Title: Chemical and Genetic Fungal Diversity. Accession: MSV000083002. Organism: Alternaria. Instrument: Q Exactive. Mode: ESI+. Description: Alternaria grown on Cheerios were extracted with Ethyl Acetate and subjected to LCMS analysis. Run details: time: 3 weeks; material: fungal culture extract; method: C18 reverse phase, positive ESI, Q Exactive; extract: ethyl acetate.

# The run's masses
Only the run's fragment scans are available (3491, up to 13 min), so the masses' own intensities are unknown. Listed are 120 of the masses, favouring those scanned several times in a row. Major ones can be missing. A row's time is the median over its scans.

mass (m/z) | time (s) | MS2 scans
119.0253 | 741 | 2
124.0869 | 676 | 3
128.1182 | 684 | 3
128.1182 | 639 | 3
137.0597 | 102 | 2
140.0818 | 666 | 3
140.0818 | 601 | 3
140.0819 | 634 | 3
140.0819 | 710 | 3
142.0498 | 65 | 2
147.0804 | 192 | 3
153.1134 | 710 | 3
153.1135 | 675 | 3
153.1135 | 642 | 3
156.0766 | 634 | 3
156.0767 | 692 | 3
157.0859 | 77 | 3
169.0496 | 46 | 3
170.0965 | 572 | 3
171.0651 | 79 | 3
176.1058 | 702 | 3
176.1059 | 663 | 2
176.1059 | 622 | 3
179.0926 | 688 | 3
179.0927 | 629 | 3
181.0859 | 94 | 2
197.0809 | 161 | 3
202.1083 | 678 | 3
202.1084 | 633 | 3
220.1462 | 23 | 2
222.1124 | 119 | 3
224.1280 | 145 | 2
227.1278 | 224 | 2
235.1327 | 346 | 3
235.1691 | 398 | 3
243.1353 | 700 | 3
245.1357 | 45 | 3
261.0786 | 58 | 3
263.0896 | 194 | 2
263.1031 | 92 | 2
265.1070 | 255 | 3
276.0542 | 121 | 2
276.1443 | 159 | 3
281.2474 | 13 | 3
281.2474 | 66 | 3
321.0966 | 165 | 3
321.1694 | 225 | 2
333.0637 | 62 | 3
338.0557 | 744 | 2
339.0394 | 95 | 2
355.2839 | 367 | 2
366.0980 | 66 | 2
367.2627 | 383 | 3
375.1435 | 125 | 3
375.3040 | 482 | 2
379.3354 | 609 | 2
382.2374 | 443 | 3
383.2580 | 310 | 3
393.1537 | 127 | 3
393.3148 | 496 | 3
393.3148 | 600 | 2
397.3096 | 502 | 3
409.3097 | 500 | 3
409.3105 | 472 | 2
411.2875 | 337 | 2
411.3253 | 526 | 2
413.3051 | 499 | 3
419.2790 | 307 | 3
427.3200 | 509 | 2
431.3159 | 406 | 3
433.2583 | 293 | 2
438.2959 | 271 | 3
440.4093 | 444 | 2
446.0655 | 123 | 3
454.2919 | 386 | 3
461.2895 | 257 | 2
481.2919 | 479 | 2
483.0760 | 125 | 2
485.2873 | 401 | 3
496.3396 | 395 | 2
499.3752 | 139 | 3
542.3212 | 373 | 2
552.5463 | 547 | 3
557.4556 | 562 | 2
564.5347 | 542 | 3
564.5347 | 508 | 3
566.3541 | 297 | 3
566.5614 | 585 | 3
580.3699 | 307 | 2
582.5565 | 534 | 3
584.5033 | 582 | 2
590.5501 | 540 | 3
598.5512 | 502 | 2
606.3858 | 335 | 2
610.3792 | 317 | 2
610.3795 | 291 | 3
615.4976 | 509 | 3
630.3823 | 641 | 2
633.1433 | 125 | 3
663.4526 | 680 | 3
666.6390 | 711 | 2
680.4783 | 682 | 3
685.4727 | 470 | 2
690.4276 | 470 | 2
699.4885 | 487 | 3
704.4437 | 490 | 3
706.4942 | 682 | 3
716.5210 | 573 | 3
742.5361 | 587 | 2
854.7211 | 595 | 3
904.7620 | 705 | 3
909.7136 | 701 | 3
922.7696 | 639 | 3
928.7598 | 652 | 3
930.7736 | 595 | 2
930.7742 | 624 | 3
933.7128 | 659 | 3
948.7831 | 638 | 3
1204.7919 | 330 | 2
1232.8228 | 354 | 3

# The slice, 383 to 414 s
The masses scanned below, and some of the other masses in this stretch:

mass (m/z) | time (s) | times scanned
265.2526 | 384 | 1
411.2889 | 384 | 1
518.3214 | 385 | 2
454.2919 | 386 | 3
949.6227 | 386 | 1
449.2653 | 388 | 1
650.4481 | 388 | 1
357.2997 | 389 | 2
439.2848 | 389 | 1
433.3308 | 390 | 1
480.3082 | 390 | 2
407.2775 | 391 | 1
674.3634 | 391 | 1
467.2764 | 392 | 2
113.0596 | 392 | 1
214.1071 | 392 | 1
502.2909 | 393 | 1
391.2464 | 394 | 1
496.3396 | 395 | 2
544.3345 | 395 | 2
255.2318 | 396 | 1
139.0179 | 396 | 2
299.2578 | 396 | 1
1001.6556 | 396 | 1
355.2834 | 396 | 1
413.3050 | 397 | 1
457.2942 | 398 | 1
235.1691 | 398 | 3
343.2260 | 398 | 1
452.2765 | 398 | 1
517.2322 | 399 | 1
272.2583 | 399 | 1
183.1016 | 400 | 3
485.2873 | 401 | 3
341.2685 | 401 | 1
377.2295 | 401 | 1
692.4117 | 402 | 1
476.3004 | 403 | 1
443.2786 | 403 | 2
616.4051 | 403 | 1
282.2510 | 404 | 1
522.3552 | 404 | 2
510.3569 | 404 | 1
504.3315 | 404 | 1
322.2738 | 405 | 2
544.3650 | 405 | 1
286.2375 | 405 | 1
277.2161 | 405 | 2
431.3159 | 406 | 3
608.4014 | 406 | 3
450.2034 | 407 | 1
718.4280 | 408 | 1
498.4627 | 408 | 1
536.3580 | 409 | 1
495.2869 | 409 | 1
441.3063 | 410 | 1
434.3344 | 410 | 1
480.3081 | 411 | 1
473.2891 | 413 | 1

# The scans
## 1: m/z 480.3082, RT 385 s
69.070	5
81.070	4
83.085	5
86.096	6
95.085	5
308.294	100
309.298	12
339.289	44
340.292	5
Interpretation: [M+H]+ of LPE 18:1, C23H46NO7P (rule-based lipid annotation). Double-bond position and branching are not determined.
Peaks:
339.289 C21H39O3+
308.294 C20H38NO+
95.085 C7H11+
83.085 C6H11+
81.070 C6H9+
69.070 C5H9+

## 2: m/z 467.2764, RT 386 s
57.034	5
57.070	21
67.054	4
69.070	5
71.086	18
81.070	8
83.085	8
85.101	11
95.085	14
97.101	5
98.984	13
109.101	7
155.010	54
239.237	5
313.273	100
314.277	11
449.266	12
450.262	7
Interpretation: The ion is C27H40NaO5+. Another ion of the same compound would help confirm this. Confidence 0.92.
Peaks:
449.266 C27H38NaO4+ (H2O lost)
313.273 C19H37O3+
239.237 C16H31O+
109.101 C8H13+
97.101 C7H13+
95.085 C7H11+
85.101 C6H13+
83.085 C6H11+
81.070 C6H9+
71.086 C5H11+
69.070 C5H9+
67.054 C5H7+
57.070 C4H9+
57.034 C3H5O+

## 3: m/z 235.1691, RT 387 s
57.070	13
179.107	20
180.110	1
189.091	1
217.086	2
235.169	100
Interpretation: Likely 3,5-Ditert-butyl-4-hydroxybenzaldehyde, CC(C)(C)c1cc(C=O)cc(C(C)(C)C)c1O (C15H22O2, [M+H]+). Confidence 0.88.
Ranked candidates for C15H22O2 [M+H]+:
0.88 3,5-Ditert-butyl-4-hydroxybenzaldehyde, CC(C)(C)c1cc(C=O)cc(C(C)(C)C)c1O
0.06 3,5-Di-tert-butylsalicylaldehyde, CC(C)(C)c1cc(C=O)c(O)c(C(C)(C)C)c1
0.06 something else
Peaks:
235.169 C15H23O2+ (precursor)
179.107 C11H15O2+ (C4H8 lost)
57.070 C4H9+

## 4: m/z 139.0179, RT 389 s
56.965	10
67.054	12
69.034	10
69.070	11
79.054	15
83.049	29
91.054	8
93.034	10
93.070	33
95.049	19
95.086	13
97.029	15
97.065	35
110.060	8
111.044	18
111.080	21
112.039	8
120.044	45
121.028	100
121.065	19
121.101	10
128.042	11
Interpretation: Likely calcium adduct ion: CaC4H7N2O+. This scan alone may not settle the call. Confidence 0.77.

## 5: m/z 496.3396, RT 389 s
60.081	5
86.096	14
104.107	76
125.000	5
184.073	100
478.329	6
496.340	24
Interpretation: Fragments are those of a lysophosphatidylcholine. Mass fits LPC 16:0, C24H50NO7P, as [M+H]+.
Peaks:
496.340 C24H51NO7P+ (precursor)
478.329 C24H49NO6P+ (H2O lost)
184.073 C5H15NO4P+
125.000 C2H6O4P+
104.107 C5H14NO+
86.096 C5H12N+
60.081 C3H10N+

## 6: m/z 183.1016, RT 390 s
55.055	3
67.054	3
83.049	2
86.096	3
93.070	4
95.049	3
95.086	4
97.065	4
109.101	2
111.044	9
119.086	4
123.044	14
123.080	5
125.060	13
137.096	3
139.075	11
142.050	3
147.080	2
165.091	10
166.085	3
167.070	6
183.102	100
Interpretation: Neutral losses: H2O to 165.091, CH2O2 to 137.096, C2H4O2 to 123.080, CH2O2 + H2O to 119.086. By mass alone: 137.096 C9H13O+, 125.060 C7H9O2+, 123.080 C8H11O+, 123.044 C7H7O2+, 119.086 C9H11+, 111.044 C6H7O2+, 109.101 C8H13+, 97.065 C6H9O+, 95.086 C7H11+, 95.049 C6H7O+, 93.070 C7H9+, 83.049 C5H7O+, 67.054 C5H7+, 55.055 C4H7+.

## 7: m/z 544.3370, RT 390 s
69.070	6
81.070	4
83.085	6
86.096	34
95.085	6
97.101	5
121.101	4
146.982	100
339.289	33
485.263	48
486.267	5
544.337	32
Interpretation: [M+Na]+ of LPC 18:1, C26H52NO7P. Confidence 0.91.
Peaks:
544.337 C26H52NNaO7P+ (precursor)
485.263 C23H43NaO7P+ (C3H9N lost)
339.289 C21H39O3+
146.982 C2H5NaO4P+
121.101 C9H13+
97.101 C7H13+
95.085 C7H11+
86.096 C5H12N+
83.085 C6H11+
81.070 C6H9+
69.070 C5H9+

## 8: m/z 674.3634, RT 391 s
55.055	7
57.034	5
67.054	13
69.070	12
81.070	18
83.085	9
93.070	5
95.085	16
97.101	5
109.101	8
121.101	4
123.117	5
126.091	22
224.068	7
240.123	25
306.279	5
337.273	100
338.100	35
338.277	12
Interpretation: By mass alone: 126.091 C7H12NO+, 109.101 C8H13+, 97.101 C7H13+, 95.085 C7H11+, 83.085 C6H11+, 81.070 C6H9+, 69.070 C5H9+, 67.054 C5H7+, 55.055 C4H7+.

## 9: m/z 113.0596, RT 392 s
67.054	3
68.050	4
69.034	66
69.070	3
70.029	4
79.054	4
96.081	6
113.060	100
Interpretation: [M+H-H2O]+ of C6H10O3; best candidate, uncertain: (Hydroxyethyl)methacrylate, C=C(C)C(=O)OCCO. Confidence 0.67.
Ranked candidates for C6H10O3 [M+H-H2O]+:
0.67 (Hydroxyethyl)methacrylate, C=C(C)C(=O)OCCO
0.33 something else
Peaks:
113.060 C6H9O2+ (precursor)
69.070 C5H9+ (CO2 lost)
69.034 C4H5O+ (C2H4O lost)
67.054 C5H7+ (CH2O2 lost)

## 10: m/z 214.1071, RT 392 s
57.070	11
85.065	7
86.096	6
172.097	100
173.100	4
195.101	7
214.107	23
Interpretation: The ion is C10H16NO4+. Confidence 1.00.
Peaks:
214.107 C10H16NO4+ (precursor)
172.097 C8H14NO3+ (C2H2O lost)
86.096 C5H12N+
85.065 C5H9O+
57.070 C4H9+

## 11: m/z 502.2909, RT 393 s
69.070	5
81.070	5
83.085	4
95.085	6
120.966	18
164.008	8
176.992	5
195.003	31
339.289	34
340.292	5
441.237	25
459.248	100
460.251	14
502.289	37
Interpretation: Appears at about the same time as scan 1, and the two masses fit one molecule, C23H46NO7P, as [M+H]+ there and [M+Na]+ here. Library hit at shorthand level: LPE 18:1 | C23H46NO7P | [M+Na]+.
Peaks:
502.289 C23H46NNaO7P+ (precursor)
459.248 C21H41NaO7P+ (C2H5N lost)
441.237 C21H39NaO6P+ (C2H7NO lost)
339.289 C21H39O3+
195.003 C3H9NaO6P+
176.992 C3H7NaO5P+
164.008 C2H8NNaO4P+
95.085 C7H11+
83.085 C6H11+
81.070 C6H9+

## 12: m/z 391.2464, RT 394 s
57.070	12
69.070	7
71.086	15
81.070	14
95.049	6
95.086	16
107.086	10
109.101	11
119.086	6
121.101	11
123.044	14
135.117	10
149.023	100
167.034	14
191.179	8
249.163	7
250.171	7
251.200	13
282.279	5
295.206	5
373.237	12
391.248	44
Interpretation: Ion C23H35O5+, likely [M+H]+ of C23H34O5; structure open. This scan alone may not settle the call. Confidence 0.74.
Ranked candidates for C23H34O5 [M+H]+:
0.11 ALFADOLONE (aDOLONE) ACETATE, BP STANDARD, CC(=O)OCC(=O)C1CCC2C3CCC4CC(O)CCC4(C)C3C(=O)CC12C
0.03 CC(=O)OCC(C)CCCC(C)C1=CCC2(C)OC3=C(CC12)C(=O)C(O)CC3
0.03 2H-(2E)-tricycloalternarene 12a, CC(=O)OCC(C)CCCC(C)C1=CCC2(C)OC3=C(CC12)C(=O)CCC3O
0.83 something else
Peaks:
391.248 C23H35O5+ (precursor)
373.237 C23H33O4+ (H2O lost)
295.206 C21H27O+
251.200 C16H27O2+
191.179 C14H23+
167.034 C8H7O4+
149.023 C8H5O3+
135.117 C10H15+
123.044 C7H7O2+
121.101 C9H13+
119.086 C9H11+
109.101 C8H13+
107.086 C8H11+
95.086 C7H11+
95.049 C6H7O+
81.070 C6H9+
71.086 C5H11+
69.070 C5H9+
57.070 C4H9+

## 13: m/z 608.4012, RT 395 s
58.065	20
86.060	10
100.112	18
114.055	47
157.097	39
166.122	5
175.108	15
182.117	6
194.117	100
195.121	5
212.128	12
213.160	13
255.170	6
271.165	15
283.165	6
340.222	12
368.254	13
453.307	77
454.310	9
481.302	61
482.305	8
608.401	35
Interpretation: Ion C31H54N5O7+, likely [M+H]+ of C31H53N5O7; structure open. Confidence 1.00.
Ranked candidates for C31H53N5O7 [M+H]+:
0.07 CCC(C)C1NC(=O)C2CCCN2C(=O)C(C(C)CC)OC(=O)CCNC(=O)C(C)N(C)C(=O)C(C(C)CC)N(C)C1=O
0.06 CCC(C)C1N=C(O)C2CCCN2C(=O)C(CC(C)C)OC(=O)CCN=C(O)C(C)N(C)C(=O)C(C(C)CC)N(C)C1=O
0.87 something else
Peaks:
608.401 C31H54N5O7+ (precursor)
481.302 C24H41N4O6+
453.307 C23H41N4O5+
368.254 C19H34N3O4+
340.222 C17H30N3O4+
283.165 C14H23N2O4+
271.165 C13H23N2O4+
255.170 C13H23N2O3+
213.160 C11H21N2O2+
212.128 C11H18NO3+
194.117 C11H16NO2+
182.117 C10H16NO2+
175.108 C7H15N2O3+
166.122 C10H16NO+
157.097 C7H13N2O2+
114.055 C5H8NO2+
100.112 C6H14N+
86.060 C4H8NO+
58.065 C3H8N+

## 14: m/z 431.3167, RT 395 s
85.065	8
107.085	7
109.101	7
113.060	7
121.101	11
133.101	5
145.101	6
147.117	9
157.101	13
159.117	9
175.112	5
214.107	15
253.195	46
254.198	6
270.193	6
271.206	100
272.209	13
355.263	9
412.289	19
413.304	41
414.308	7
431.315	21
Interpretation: Ion C27H43O4+, likely [M+H]+ of C27H42O4; structure open. Confidence 0.98.
Peaks:
431.315 C27H43O4+ (precursor)
413.304 C27H41O3+ (H2O lost)
355.263 C24H35O2+ (C3H8O2 lost)
271.206 C19H27O+
253.195 C19H25+
175.112 C12H15O+
159.117 C12H15+
157.101 C12H13+
147.117 C11H15+
145.101 C11H13+
133.101 C10H13+
121.101 C9H13+
113.060 C6H9O2+
109.101 C8H13+
107.085 C8H11+
85.065 C5H9O+

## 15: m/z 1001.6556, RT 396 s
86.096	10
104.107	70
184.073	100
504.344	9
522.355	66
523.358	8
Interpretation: By mass alone: 104.107 C5H14NO+, 86.096 C5H12N+. Often a marker: 104.107 (choline); isomers are possible.

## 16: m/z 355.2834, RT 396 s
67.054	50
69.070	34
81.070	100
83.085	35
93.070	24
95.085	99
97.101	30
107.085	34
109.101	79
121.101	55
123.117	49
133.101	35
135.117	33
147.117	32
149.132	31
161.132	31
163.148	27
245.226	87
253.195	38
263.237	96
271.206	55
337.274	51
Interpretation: Ion C21H39O4+, likely [M+H]+ of C21H38O4; structure open. Confidence 0.96.
Peaks:
337.274 C21H37O3+ (H2O lost)
271.206 C19H27O+
263.237 C18H31O+ (C3H8O3 lost)
253.195 C19H25+
245.226 C18H29+
163.148 C12H19+
161.132 C12H17+
149.132 C11H17+
147.117 C11H15+
135.117 C10H15+
133.101 C10H13+
123.117 C9H15+
121.101 C9H13+
109.101 C8H13+
107.085 C8H11+
97.101 C7H13+
95.085 C7H11+
93.070 C7H9+
83.085 C6H11+
81.070 C6H9+
69.070 C5H9+
67.054 C5H7+

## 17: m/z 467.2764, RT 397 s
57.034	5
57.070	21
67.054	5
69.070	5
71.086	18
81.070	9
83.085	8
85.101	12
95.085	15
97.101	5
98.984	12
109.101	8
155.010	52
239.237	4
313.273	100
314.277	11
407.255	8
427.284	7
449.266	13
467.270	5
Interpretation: Best ion formula, uncertain: C22H44O8P+. Confidence 0.68. Class: Glycerophospholipids.
Peaks:
449.266 C22H42O7P+ (H2O lost)
407.255 C20H40O6P+ (C2H4O2 lost)
313.273 C19H37O3+
239.237 C16H31O+
155.010 C3H8O5P+
109.101 C8H13+
98.984 H4O4P+
97.101 C7H13+
95.085 C7H11+
85.101 C6H13+
83.085 C6H11+
81.070 C6H9+
71.086 C5H11+
69.070 C5H9+
67.054 C5H7+
57.070 C4H9+
57.034 C3H5O+

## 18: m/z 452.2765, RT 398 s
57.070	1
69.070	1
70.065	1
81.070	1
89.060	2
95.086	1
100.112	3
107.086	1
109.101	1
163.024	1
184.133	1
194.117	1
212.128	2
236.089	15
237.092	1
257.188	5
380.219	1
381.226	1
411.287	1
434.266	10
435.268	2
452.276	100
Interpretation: Likely Antibiotic PF 1052, CCC(C)C1C(=O)C(=C(O)C2C3C(C)CC(C)CC3C=CC2C2(C)OC2C)C(=O)N1C or a close isomer (C26H39NO4, [M+Na]+). Confidence 0.78.
Ranked candidates for C26H39NO4 [M+Na]+:
0.31 Antibiotic PF 1052, CCC(C)C1C(=O)C(=C(O)C2C3C(C)CC(C)CC3C=CC2C2(C)OC2C)C(=O)N1C
0.04 CC(C)CC1C(=O)C(=C(O)C2C3C(C)CC(C)CC3C=CC2C2(C)OC2C)C(=O)N1C
0.03 Myceliothermophin F, CC=C(C)C1C(C)=CC2(C)CC(C)(O)CCC2C1C(=O)C1=CC(O)(CC(C)C)NC1=O
0.62 something else
Peaks:
452.276 C26H39NNaO4+ (precursor)
434.266 C26H37NNaO3+ (H2O lost)
380.219 C22H31NNaO3+ (C4H8O lost)
257.188 C16H26NaO+
236.089 C10H15NNaO4+
212.128 C11H18NO3+
194.117 C11H16NO2+
184.133 C10H18NO2+
109.101 C8H13+
107.086 C8H11+
100.112 C6H14N+
95.086 C7H11+
81.070 C6H9+
70.065 C4H8N+
69.070 C5H9+
57.070 C4H9+

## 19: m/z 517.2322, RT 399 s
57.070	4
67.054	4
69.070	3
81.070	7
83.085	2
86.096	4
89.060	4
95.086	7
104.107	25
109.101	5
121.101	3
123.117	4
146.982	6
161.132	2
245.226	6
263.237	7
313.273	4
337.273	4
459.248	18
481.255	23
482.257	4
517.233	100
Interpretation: Neutral losses: HCl to 481.255. By mass alone: 161.132 C12H17+, 123.117 C9H15+, 121.101 C9H13+, 109.101 C8H13+, 104.107 C5H14NO+, 95.086 C7H11+, 89.060 C4H9O2+, 86.096 C5H12N+, 83.085 C6H11+, 81.070 C6H9+, 69.070 C5H9+, 67.054 C5H7+, 57.070 C4H9+. Often a marker: 104.107 (choline), 86.096 (leucine or isoleucine immonium); isomers are possible.

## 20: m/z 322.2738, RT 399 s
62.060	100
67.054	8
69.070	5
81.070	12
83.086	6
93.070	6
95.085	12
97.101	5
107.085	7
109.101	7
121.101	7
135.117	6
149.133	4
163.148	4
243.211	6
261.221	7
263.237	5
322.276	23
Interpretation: Tentatively the lipid NAE 18:3 (C20H35NO2, [M+H]+). Confidence 0.97.
Peaks:
322.276 C20H36NO2+ (precursor)
263.237 C18H31O+ (C2H5NO lost)
261.221 C18H29O+ (C2H7NO lost)
243.211 C18H27+
163.148 C12H19+
149.133 C11H17+
135.117 C10H15+
121.101 C9H13+
109.101 C8H13+
107.085 C8H11+
97.101 C7H13+
95.085 C7H11+
93.070 C7H9+
83.086 C6H11+
81.070 C6H9+
69.070 C5H9+
67.054 C5H7+
62.060 C2H8NO+

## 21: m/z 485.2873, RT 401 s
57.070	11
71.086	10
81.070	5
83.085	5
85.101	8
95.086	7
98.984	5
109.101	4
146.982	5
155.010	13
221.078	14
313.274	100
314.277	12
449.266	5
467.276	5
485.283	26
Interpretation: Tentatively the lipid LPG 16:0 (C22H45O9P, [M+H]+). Confidence 0.68.
Peaks:
485.283 C22H46O9P+ (precursor)
467.276 C22H44O8P+ (H2O lost)
449.266 C22H42O7P+ (2 H2O lost)
313.274 C19H37O3+
155.010 C3H8O5P+
109.101 C8H13+
98.984 H4O4P+
95.086 C7H11+
85.101 C6H13+
83.085 C6H11+
81.070 C6H9+
71.086 C5H11+
57.070 C4H9+

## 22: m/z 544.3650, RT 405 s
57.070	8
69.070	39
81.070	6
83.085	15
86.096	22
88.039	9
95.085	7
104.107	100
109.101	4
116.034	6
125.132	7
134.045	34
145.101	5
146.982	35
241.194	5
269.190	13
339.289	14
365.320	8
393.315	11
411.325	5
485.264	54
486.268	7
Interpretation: By mass alone: 145.101 C11H13+, 125.132 C9H17+, 116.034 C4H6NO3+, 104.107 C5H14NO+, 95.085 C7H11+, 88.039 C3H6NO2+, 86.096 C5H12N+, 83.085 C6H11+, 81.070 C6H9+, 69.070 C5H9+, 57.070 C4H9+. Often a marker: 104.107 (choline), 86.096 (leucine or isoleucine immonium); isomers are possible.

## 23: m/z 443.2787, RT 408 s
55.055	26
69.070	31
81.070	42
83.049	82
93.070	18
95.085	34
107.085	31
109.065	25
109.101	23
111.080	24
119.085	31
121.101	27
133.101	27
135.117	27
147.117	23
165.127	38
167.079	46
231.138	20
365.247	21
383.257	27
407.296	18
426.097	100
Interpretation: Neutral losses: C2H4O2 to 383.257. By mass alone: 165.127 C11H17O+, 147.117 C11H15+, 135.117 C10H15+, 133.101 C10H13+, 121.101 C9H13+, 119.085 C9H11+, 111.080 C7H11O+, 109.101 C8H13+, 109.065 C7H9O+, 107.085 C8H11+, 95.085 C7H11+, 93.070 C7H9+, 83.049 C5H7O+, 81.070 C6H9+, 69.070 C5H9+, 55.055 C4H7+.

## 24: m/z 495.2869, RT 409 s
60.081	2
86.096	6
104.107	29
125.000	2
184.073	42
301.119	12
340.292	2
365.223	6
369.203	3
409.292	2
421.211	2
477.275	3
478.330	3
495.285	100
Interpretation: By mass alone: 104.107 C5H14NO+, 86.096 C5H12N+. Often a marker: 104.107 (choline); isomers are possible.

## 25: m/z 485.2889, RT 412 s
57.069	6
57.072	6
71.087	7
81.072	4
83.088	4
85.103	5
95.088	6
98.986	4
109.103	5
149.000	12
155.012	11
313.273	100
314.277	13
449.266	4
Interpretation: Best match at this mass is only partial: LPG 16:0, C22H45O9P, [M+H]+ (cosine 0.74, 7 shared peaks).

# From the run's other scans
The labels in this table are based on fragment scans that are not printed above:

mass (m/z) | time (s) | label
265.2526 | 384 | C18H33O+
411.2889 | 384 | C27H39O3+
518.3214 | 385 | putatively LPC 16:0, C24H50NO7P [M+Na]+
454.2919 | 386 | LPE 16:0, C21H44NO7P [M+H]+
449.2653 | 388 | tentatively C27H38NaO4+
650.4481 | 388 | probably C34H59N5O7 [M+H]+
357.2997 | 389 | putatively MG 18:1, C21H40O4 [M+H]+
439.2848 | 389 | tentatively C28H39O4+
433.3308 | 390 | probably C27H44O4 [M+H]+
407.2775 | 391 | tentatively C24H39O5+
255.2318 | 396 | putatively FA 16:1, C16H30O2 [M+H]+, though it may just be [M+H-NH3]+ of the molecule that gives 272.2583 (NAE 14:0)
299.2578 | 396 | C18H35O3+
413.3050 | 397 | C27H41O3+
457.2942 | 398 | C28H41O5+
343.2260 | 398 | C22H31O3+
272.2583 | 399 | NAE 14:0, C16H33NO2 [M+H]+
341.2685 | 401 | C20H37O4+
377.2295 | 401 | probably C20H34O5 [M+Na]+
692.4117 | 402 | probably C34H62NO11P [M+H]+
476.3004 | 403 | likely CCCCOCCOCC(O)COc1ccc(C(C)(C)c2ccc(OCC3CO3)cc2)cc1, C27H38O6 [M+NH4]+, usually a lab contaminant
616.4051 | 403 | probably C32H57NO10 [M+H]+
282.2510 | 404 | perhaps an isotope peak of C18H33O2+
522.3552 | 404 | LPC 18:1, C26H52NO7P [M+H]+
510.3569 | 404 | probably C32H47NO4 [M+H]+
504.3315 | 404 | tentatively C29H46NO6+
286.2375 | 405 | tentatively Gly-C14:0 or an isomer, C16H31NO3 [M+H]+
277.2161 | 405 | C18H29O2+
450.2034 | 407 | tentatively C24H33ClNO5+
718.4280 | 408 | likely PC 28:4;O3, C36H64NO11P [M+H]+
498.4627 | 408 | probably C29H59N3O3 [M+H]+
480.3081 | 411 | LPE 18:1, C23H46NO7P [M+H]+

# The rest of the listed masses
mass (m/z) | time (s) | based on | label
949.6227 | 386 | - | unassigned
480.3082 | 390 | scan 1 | LPE 18:1, C23H46NO7P [M+H]+
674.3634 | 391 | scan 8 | unassigned
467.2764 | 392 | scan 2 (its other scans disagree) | probably C27H40NaO5+
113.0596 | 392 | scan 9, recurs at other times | tentatively (Hydroxyethyl)methacrylate, C6H10O3 [M+H-H2O]+, usually a lab contaminant (perhaps background, or a peak's tail)
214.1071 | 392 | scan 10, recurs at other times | C10H16NO4+ (perhaps background, or a peak's tail)
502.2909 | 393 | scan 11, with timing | probably [M+Na]+ of the molecule that gives 480.3082 (LPE 18:1)
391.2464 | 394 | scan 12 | probably C23H34O5 [M+H]+
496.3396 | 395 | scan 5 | LPC 16:0, C24H50NO7P [M+H]+
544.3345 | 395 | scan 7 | LPC 18:1, C26H52NO7P [M+Na]+
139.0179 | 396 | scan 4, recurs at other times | probably a calcium adduct ion (perhaps background, or a peak's tail)
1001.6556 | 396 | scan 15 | unassigned
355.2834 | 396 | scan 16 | probably C21H38O4 [M+H]+
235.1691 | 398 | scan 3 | likely 3,5-Ditert-butyl-4-hydroxybenzaldehyde, C15H22O2 [M+H]+, usually a lab contaminant
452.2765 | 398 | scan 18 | likely Antibiotic PF 1052 or an isomer, C26H39NO4 [M+Na]+
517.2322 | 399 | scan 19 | unassigned
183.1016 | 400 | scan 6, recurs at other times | unassigned (perhaps background, or a peak's tail)
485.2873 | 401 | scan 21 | tentatively LPG 16:0, C22H45O9P [M+H]+
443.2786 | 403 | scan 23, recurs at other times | unassigned (perhaps background, or a peak's tail)
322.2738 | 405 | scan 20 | tentatively NAE 18:3, C20H35NO2 [M+H]+
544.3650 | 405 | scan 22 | unassigned
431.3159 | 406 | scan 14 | probably C27H42O4 [M+H]+
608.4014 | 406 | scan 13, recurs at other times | probably C31H53N5O7 [M+H]+ (perhaps background, or a peak's tail)
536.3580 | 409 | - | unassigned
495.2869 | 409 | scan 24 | unassigned
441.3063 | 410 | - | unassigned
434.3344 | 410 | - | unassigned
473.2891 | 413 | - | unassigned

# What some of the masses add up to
- At 390 s, 2 masses probably come from one molecule, LPE 18:1 (C23H46NO7P): 480.3082 [M+H]+ and 502.2909 [M+Na]+.